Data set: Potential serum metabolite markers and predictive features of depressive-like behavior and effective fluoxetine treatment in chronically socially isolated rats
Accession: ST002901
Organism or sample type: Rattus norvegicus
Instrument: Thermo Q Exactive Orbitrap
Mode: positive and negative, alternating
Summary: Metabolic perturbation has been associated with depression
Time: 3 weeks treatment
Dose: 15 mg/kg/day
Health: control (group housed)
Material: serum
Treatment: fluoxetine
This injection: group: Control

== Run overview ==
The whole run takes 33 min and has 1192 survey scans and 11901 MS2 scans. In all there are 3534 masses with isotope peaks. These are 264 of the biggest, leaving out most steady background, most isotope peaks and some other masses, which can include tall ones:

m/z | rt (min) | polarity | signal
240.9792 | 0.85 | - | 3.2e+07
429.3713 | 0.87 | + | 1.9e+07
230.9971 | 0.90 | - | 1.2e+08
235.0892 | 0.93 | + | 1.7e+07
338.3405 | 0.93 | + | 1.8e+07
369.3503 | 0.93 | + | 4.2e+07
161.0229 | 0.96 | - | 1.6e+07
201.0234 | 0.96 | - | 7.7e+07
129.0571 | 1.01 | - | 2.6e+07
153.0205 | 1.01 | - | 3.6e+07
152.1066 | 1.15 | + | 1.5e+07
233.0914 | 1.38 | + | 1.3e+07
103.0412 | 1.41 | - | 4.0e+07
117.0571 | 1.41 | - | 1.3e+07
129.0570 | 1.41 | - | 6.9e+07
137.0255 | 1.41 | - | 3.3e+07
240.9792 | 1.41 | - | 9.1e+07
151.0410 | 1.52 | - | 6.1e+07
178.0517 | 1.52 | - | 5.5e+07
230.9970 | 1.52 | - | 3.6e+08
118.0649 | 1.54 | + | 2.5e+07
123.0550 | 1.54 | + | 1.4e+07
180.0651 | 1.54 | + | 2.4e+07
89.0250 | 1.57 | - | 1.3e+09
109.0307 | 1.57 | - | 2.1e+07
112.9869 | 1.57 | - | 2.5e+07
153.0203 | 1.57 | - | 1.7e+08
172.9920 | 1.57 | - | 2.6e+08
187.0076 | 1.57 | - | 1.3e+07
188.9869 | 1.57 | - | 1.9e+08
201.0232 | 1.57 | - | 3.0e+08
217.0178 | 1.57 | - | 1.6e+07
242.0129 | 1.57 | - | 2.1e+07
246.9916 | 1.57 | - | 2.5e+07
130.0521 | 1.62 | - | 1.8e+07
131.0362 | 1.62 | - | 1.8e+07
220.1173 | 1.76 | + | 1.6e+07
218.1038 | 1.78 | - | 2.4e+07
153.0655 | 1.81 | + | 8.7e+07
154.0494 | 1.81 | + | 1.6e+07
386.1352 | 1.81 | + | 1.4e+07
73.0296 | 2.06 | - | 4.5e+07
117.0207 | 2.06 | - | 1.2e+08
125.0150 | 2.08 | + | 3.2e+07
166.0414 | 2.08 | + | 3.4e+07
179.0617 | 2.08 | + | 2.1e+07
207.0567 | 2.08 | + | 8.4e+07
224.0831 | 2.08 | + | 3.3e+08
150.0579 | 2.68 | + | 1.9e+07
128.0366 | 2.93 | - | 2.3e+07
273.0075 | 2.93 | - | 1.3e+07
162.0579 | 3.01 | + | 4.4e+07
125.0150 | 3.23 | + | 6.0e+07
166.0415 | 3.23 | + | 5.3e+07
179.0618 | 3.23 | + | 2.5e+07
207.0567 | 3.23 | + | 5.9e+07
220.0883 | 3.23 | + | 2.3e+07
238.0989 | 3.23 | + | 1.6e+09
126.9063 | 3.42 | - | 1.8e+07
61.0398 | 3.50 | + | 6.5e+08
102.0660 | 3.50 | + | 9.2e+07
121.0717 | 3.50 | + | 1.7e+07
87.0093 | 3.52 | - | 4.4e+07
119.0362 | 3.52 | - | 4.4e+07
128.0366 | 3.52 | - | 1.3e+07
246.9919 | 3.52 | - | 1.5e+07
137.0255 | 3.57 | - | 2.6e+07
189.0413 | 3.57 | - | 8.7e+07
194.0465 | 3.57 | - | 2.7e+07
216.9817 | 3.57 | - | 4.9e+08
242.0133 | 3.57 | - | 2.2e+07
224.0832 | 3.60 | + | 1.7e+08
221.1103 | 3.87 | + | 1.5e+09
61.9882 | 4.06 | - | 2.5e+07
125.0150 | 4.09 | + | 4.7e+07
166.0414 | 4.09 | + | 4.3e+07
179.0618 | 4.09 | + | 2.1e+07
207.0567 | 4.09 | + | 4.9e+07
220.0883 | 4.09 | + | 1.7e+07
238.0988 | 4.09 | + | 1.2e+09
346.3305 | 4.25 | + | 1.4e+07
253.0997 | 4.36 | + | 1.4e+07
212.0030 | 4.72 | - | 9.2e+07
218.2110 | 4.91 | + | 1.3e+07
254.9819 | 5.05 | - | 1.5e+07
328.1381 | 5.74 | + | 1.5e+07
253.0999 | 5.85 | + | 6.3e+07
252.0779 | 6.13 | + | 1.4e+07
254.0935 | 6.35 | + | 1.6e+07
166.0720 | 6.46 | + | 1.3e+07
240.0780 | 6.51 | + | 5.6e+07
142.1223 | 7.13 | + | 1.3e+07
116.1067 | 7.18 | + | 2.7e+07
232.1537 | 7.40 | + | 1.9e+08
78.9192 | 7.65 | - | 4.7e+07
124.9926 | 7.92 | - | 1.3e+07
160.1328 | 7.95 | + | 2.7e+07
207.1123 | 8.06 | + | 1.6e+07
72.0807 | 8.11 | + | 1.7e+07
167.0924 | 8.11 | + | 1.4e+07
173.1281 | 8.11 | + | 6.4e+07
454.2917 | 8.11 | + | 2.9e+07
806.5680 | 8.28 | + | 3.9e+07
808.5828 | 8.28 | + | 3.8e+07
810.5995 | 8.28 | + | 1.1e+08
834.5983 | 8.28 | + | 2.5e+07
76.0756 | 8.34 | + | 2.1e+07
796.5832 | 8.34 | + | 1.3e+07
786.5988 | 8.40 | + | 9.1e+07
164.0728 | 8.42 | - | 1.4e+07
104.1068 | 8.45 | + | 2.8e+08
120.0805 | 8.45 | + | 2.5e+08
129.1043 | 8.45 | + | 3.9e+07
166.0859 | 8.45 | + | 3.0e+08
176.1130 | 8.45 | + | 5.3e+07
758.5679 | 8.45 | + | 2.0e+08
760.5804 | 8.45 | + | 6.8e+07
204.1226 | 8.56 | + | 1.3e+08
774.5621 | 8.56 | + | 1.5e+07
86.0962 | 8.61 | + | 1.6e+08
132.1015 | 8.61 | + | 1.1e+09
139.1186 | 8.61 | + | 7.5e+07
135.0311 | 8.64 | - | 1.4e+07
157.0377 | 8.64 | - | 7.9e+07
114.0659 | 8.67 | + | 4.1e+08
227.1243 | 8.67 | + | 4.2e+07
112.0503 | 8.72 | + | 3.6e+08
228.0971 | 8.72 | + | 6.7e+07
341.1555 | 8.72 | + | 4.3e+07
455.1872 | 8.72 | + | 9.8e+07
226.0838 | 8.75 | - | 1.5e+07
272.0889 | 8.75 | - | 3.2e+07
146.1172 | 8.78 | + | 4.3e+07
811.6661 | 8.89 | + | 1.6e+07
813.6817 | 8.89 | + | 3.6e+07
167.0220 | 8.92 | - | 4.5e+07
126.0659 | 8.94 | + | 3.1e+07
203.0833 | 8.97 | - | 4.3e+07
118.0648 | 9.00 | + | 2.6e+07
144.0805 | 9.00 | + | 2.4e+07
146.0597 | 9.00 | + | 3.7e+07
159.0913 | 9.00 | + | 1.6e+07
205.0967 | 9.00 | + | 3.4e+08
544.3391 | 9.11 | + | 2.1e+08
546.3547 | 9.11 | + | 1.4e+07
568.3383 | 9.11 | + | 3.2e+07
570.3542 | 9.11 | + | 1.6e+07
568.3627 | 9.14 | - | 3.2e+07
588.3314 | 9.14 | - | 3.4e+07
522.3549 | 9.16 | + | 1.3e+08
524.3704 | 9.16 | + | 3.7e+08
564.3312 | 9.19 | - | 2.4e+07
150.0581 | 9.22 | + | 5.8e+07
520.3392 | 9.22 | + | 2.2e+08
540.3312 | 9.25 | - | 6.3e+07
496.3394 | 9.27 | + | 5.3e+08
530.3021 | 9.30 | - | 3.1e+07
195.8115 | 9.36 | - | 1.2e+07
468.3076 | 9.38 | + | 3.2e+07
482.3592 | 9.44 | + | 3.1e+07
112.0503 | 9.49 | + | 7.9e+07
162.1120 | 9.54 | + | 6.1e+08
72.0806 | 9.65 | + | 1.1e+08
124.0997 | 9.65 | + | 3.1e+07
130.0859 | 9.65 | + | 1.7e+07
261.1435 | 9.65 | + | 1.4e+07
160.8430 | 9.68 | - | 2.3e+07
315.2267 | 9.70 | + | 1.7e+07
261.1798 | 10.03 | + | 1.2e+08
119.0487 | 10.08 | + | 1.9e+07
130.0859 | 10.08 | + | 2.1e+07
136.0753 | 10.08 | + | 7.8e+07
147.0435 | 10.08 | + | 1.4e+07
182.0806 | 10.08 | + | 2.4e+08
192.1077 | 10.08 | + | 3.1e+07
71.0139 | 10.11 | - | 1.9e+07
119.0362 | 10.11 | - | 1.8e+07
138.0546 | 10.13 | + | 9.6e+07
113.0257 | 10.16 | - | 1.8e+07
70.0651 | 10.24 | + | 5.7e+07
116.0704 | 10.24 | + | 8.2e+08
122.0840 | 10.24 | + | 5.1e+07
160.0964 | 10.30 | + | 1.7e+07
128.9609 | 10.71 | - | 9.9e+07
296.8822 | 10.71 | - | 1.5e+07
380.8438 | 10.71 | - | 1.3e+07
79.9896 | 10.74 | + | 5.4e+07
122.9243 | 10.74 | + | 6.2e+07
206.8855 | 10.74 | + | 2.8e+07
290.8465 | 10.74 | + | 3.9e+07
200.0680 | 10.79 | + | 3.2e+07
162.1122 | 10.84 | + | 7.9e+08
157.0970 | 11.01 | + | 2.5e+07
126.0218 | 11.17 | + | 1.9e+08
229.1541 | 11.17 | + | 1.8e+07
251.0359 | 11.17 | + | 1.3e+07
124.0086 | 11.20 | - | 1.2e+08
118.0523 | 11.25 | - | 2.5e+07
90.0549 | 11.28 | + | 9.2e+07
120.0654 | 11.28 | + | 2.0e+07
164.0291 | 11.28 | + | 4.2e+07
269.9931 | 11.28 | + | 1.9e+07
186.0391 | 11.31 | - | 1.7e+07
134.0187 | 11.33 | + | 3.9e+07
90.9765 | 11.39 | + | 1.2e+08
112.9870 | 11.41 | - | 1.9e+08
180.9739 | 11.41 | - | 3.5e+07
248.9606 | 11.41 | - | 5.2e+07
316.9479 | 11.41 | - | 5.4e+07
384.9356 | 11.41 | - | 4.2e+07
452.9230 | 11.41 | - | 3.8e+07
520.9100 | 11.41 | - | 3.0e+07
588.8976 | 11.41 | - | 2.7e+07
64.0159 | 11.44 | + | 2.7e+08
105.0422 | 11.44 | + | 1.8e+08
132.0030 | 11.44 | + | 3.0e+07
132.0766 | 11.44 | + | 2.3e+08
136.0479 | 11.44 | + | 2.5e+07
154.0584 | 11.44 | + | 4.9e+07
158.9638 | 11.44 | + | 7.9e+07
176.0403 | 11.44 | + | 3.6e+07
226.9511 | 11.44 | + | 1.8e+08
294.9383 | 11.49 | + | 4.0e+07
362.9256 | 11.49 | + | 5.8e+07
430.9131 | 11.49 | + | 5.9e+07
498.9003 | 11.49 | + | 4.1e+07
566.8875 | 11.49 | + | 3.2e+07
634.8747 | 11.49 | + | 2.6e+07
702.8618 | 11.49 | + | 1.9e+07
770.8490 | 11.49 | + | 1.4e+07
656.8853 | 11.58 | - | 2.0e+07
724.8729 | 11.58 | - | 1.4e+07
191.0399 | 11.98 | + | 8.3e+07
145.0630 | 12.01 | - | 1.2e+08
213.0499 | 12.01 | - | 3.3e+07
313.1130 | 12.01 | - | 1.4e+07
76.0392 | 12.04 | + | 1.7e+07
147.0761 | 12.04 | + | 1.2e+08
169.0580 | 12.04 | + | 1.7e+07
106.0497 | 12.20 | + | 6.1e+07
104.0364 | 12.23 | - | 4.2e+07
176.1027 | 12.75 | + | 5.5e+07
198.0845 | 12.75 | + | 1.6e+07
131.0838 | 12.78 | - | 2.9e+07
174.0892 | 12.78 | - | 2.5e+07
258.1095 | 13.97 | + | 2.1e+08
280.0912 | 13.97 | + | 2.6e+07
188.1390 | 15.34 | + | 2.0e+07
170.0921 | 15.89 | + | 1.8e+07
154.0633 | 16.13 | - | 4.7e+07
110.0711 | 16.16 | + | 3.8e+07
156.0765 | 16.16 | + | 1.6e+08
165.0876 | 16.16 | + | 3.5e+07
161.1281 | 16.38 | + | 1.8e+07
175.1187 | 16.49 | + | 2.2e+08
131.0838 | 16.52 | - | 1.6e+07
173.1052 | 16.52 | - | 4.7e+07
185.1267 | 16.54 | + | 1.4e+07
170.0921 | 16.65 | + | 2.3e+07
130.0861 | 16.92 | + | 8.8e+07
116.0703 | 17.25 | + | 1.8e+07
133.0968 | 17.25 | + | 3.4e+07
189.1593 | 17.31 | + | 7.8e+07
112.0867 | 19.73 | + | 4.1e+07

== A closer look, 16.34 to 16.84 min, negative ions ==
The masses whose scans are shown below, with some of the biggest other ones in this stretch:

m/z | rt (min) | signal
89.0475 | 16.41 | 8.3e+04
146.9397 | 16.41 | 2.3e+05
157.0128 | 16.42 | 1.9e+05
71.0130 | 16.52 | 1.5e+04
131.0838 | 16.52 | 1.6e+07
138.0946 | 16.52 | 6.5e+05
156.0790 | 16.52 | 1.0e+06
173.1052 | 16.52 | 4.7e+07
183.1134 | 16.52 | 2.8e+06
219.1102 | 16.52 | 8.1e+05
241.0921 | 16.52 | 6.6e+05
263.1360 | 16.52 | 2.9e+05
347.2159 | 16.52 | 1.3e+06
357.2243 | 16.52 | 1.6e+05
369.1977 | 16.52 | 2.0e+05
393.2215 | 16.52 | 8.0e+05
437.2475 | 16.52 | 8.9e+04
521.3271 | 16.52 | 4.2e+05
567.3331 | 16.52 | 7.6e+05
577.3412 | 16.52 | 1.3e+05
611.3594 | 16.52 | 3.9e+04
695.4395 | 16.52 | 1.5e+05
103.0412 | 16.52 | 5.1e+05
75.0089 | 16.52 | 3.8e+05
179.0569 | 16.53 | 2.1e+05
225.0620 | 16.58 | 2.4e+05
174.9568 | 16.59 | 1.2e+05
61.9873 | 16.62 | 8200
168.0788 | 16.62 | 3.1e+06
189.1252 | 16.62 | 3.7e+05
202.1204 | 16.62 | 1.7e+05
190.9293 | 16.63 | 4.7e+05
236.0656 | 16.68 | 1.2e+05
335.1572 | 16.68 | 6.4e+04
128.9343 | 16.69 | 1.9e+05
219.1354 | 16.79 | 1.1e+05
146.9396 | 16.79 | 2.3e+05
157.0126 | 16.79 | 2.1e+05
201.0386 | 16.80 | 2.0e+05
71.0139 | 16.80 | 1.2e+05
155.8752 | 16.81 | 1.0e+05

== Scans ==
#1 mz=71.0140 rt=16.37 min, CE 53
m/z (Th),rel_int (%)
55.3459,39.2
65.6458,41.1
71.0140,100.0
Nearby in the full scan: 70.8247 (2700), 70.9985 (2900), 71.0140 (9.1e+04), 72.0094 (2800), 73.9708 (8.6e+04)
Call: Ion formula probably C3H3O2-. Another ion of the same compound would help confirm this.

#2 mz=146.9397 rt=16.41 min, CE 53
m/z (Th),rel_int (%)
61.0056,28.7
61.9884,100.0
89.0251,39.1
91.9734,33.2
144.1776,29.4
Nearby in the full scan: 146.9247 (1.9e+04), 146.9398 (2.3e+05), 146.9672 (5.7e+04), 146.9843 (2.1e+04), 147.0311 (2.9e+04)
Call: Reads as inorganic or metal-containing ion. This scan alone may not settle the call.

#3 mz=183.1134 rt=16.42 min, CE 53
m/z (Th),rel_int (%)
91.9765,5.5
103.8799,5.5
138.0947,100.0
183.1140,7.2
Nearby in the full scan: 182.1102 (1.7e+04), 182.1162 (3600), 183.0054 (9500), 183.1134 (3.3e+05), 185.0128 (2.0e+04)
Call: Ion formula probably C9H15N2O2-. Much of the strong signal is not assigned to this ion.

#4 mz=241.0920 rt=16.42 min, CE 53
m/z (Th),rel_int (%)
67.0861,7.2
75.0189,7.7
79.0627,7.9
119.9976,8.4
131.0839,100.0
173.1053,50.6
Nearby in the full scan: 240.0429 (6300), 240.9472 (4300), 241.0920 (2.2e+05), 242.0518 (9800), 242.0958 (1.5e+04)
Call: Ion formula probably C7H14N4NaO4-. Another ion of the same compound would help confirm this.

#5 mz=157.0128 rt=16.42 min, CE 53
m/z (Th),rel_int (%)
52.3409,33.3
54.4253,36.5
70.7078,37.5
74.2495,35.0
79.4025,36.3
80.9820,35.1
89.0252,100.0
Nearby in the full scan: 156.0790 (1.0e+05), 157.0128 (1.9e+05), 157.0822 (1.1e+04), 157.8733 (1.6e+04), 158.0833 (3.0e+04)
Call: Ion formula probably C5H2N4NaO-. Another ion of the same compound would help confirm this. Much of the strong signal is not assigned to this ion.

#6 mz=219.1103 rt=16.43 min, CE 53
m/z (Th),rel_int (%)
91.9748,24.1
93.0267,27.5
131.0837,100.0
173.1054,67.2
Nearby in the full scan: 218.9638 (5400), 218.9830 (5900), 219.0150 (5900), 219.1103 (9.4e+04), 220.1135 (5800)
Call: Neutral losses: CH2O2 to 173.1054. Ion formula probably C7H15N4O4-.

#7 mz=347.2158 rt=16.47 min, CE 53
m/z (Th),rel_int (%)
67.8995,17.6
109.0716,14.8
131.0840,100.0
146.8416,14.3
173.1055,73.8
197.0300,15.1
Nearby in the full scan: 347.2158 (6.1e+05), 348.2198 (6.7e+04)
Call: Elutes with scan 6, and the two masses fit one molecule, C6H14N4O2, as [M+HCOO]- there and [2M-H]- here. That would make the ion C12H27N8O4-.

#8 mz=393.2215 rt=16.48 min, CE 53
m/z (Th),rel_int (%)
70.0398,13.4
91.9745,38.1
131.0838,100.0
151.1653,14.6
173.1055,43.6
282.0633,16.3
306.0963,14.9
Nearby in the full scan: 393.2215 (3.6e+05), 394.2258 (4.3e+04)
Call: Ion formula probably C13H29N8O6-. Another ion of the same compound would help confirm this.

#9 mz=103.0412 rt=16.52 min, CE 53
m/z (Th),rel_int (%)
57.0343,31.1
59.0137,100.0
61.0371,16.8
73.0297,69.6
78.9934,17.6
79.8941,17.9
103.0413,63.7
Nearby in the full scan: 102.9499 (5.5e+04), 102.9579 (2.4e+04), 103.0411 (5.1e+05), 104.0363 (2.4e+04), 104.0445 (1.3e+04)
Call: No annotation.

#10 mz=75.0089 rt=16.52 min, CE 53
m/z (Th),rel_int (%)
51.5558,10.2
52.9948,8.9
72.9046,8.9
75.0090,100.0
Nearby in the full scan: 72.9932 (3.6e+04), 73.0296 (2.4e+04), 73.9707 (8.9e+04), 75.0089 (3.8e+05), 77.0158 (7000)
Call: Composition C2H3O3-; not identified further. This scan alone may not settle the call.

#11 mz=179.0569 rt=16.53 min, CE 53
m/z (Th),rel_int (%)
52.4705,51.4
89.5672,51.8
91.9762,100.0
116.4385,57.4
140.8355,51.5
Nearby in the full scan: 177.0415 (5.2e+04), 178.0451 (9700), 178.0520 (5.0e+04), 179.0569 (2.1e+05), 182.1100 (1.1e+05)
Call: Ion formula probably C7H7N4O2-. This scan alone may not settle the call. Much of the strong signal is not assigned to this ion.

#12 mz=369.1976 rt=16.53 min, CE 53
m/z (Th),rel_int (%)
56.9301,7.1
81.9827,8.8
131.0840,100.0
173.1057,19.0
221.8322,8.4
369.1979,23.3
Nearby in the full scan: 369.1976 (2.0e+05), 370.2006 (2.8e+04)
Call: Comes out with scan 6, and together they fit one molecule, C6H14N4O2, as [M+HCOO]- there and [2M+Na-2H]- here. The ion is then C12H26N8NaO4-.

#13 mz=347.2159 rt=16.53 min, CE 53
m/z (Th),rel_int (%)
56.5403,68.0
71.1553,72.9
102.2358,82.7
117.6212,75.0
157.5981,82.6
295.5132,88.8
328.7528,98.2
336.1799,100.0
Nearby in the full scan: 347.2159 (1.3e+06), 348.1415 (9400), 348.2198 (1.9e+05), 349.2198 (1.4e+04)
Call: Appears at about the same time as scan 6, and together they fit one molecule, C6H14N4O2, as [M+HCOO]- there and [2M-H]- here. The ion is then C12H27N8O4-.

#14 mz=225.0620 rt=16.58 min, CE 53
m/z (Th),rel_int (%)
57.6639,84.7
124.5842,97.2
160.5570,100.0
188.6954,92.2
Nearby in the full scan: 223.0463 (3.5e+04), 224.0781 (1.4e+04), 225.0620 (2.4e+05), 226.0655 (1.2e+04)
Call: Ion formula probably C8H9N4O4-. Another ion of the same compound would help confirm this. Much of the strong signal is not assigned to this ion.

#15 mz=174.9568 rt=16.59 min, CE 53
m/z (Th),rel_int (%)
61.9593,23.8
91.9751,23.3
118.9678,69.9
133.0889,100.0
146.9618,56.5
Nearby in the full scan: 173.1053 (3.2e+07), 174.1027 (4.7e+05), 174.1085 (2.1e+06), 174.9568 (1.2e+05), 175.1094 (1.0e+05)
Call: Reads as inorganic or metal-containing ion. The spectrum may be mixed.

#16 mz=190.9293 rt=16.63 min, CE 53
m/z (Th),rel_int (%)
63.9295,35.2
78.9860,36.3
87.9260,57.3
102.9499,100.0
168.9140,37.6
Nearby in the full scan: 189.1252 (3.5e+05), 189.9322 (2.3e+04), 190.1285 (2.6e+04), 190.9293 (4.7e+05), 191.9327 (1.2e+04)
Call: Reads as inorganic or metal-containing ion.

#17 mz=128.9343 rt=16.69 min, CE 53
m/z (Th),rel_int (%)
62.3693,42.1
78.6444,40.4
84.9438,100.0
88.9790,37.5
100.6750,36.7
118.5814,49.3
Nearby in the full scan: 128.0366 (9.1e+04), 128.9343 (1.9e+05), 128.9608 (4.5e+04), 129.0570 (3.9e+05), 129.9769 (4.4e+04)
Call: Reads as inorganic or metal-containing ion. This scan alone may not settle the call. The spectrum may be mixed.

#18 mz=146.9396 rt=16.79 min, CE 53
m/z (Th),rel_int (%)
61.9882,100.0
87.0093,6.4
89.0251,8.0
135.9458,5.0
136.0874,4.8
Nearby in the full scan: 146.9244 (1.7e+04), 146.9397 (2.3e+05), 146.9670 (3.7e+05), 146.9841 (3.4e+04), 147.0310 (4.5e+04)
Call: Reads as inorganic or metal-containing ion. This scan alone may not settle the call. The spectrum may be mixed.

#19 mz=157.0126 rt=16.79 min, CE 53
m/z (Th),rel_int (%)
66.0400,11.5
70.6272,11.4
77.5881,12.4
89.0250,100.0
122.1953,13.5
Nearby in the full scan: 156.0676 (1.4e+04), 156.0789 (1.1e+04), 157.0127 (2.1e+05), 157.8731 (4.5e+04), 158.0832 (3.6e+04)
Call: Ion formula probably C5H2N4NaO-. Another ion of the same compound would help confirm this. Much of the strong signal is not assigned to this ion.

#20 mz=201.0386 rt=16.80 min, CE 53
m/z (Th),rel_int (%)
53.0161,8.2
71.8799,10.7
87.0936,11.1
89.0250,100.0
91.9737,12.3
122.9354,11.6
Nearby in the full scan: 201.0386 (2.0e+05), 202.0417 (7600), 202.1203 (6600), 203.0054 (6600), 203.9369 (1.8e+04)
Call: Ion formula probably C7H6N4NaO2-. Another ion of the same compound would help confirm this.

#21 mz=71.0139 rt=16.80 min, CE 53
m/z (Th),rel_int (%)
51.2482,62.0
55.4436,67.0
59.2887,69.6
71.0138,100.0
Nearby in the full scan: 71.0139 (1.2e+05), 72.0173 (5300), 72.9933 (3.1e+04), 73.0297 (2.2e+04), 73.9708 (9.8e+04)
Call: Ion formula probably C3H3O2-. Another ion of the same compound would help confirm this. Much of the strong signal is not assigned to this ion.

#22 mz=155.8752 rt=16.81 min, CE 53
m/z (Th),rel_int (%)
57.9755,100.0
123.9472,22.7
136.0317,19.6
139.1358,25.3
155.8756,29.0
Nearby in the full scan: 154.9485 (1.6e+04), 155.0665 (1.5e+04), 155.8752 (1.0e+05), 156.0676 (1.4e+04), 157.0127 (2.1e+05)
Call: Reads as inorganic or metal-containing ion.

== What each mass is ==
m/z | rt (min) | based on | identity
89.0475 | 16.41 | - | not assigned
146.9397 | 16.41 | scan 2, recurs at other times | probably an inorganic or metal-containing ion (perhaps background, or a peak's tail)
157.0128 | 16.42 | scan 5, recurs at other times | tentatively C5H2N4NaO- (the spectrum may be mixed) (perhaps background, or a peak's tail)
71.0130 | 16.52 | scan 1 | tentatively C3H3O2-
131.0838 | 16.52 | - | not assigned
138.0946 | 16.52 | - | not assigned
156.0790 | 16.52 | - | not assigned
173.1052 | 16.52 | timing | probably [M-H]- of the molecule that gives 219.1102 (tentatively C6H14N4O2)
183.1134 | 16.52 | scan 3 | tentatively C9H15N2O2- (the spectrum may be mixed)
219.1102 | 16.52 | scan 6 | tentatively C7H15N4O4-, which with 173.1052 and 241.0921 fits [M+HCOO]- of C6H14N4O2
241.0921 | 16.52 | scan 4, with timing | probably [M-H+HCOONa]- of the molecule that gives 219.1102 (tentatively C6H14N4O2)
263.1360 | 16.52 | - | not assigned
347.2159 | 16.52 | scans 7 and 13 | tentatively C12H27N8O4-, which with 393.2215, 369.1977 and 695.4395 fits [M-H]- of C12H28N8O4
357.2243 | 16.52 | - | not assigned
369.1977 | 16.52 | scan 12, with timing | probably [M+Na-2H]- of the molecule that gives 347.2159 (tentatively C12H28N8O4)
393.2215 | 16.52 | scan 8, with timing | probably [M+HCOO]- of the molecule that gives 347.2159 (tentatively C12H28N8O4)
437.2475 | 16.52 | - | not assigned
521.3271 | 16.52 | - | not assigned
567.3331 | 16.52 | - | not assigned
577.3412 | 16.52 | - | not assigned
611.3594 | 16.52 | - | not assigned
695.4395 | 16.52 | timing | probably [2M-H]- of the molecule that gives 347.2159 (tentatively C12H28N8O4)
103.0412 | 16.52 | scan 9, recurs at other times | not assigned (perhaps background, or a peak's tail)
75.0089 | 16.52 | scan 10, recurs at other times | probably C2H3O3- (perhaps background, or a peak's tail)
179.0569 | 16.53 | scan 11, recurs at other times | tentatively C7H7N4O2- (the spectrum may be mixed) (perhaps background, or a peak's tail)
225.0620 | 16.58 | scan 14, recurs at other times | tentatively C8H9N4O4- (the spectrum may be mixed) (perhaps background, or a peak's tail)
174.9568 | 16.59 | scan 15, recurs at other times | probably an inorganic or metal-containing ion (perhaps background, or a peak's tail)
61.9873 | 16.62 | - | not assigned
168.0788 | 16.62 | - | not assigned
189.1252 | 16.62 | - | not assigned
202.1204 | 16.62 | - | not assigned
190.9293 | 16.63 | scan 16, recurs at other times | probably an inorganic or metal-containing ion (perhaps background, or a peak's tail)
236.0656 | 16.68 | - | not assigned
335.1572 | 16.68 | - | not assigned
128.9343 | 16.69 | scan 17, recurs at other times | probably an inorganic or metal-containing ion (perhaps background, or a peak's tail)
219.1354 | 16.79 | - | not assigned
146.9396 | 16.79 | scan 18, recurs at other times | probably an inorganic or metal-containing ion (perhaps background, or a peak's tail)
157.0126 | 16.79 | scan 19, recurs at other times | tentatively C5H2N4NaO- (the spectrum may be mixed) (perhaps background, or a peak's tail)
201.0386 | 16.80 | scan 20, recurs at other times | tentatively C7H6N4NaO2- (perhaps background, or a peak's tail)
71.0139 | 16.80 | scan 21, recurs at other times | tentatively C3H3O2- (the spectrum may be mixed) (perhaps background, or a peak's tail)
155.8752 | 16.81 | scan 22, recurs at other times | probably an inorganic or metal-containing ion (perhaps background, or a peak's tail)

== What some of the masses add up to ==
- At 16.52 min, 4 masses probably come from one molecule, C12H28N8O4: 347.2159 [M-H]-, 393.2215 [M+HCOO]-, 369.1977 [M+Na-2H]- and 695.4395 [2M-H]-.
- At 16.52 min, 3 masses probably come from one molecule, C6H14N4O2: 219.1102 [M+HCOO]-, 173.1052 [M-H]- and 241.0921 [M-H+HCOONa]-.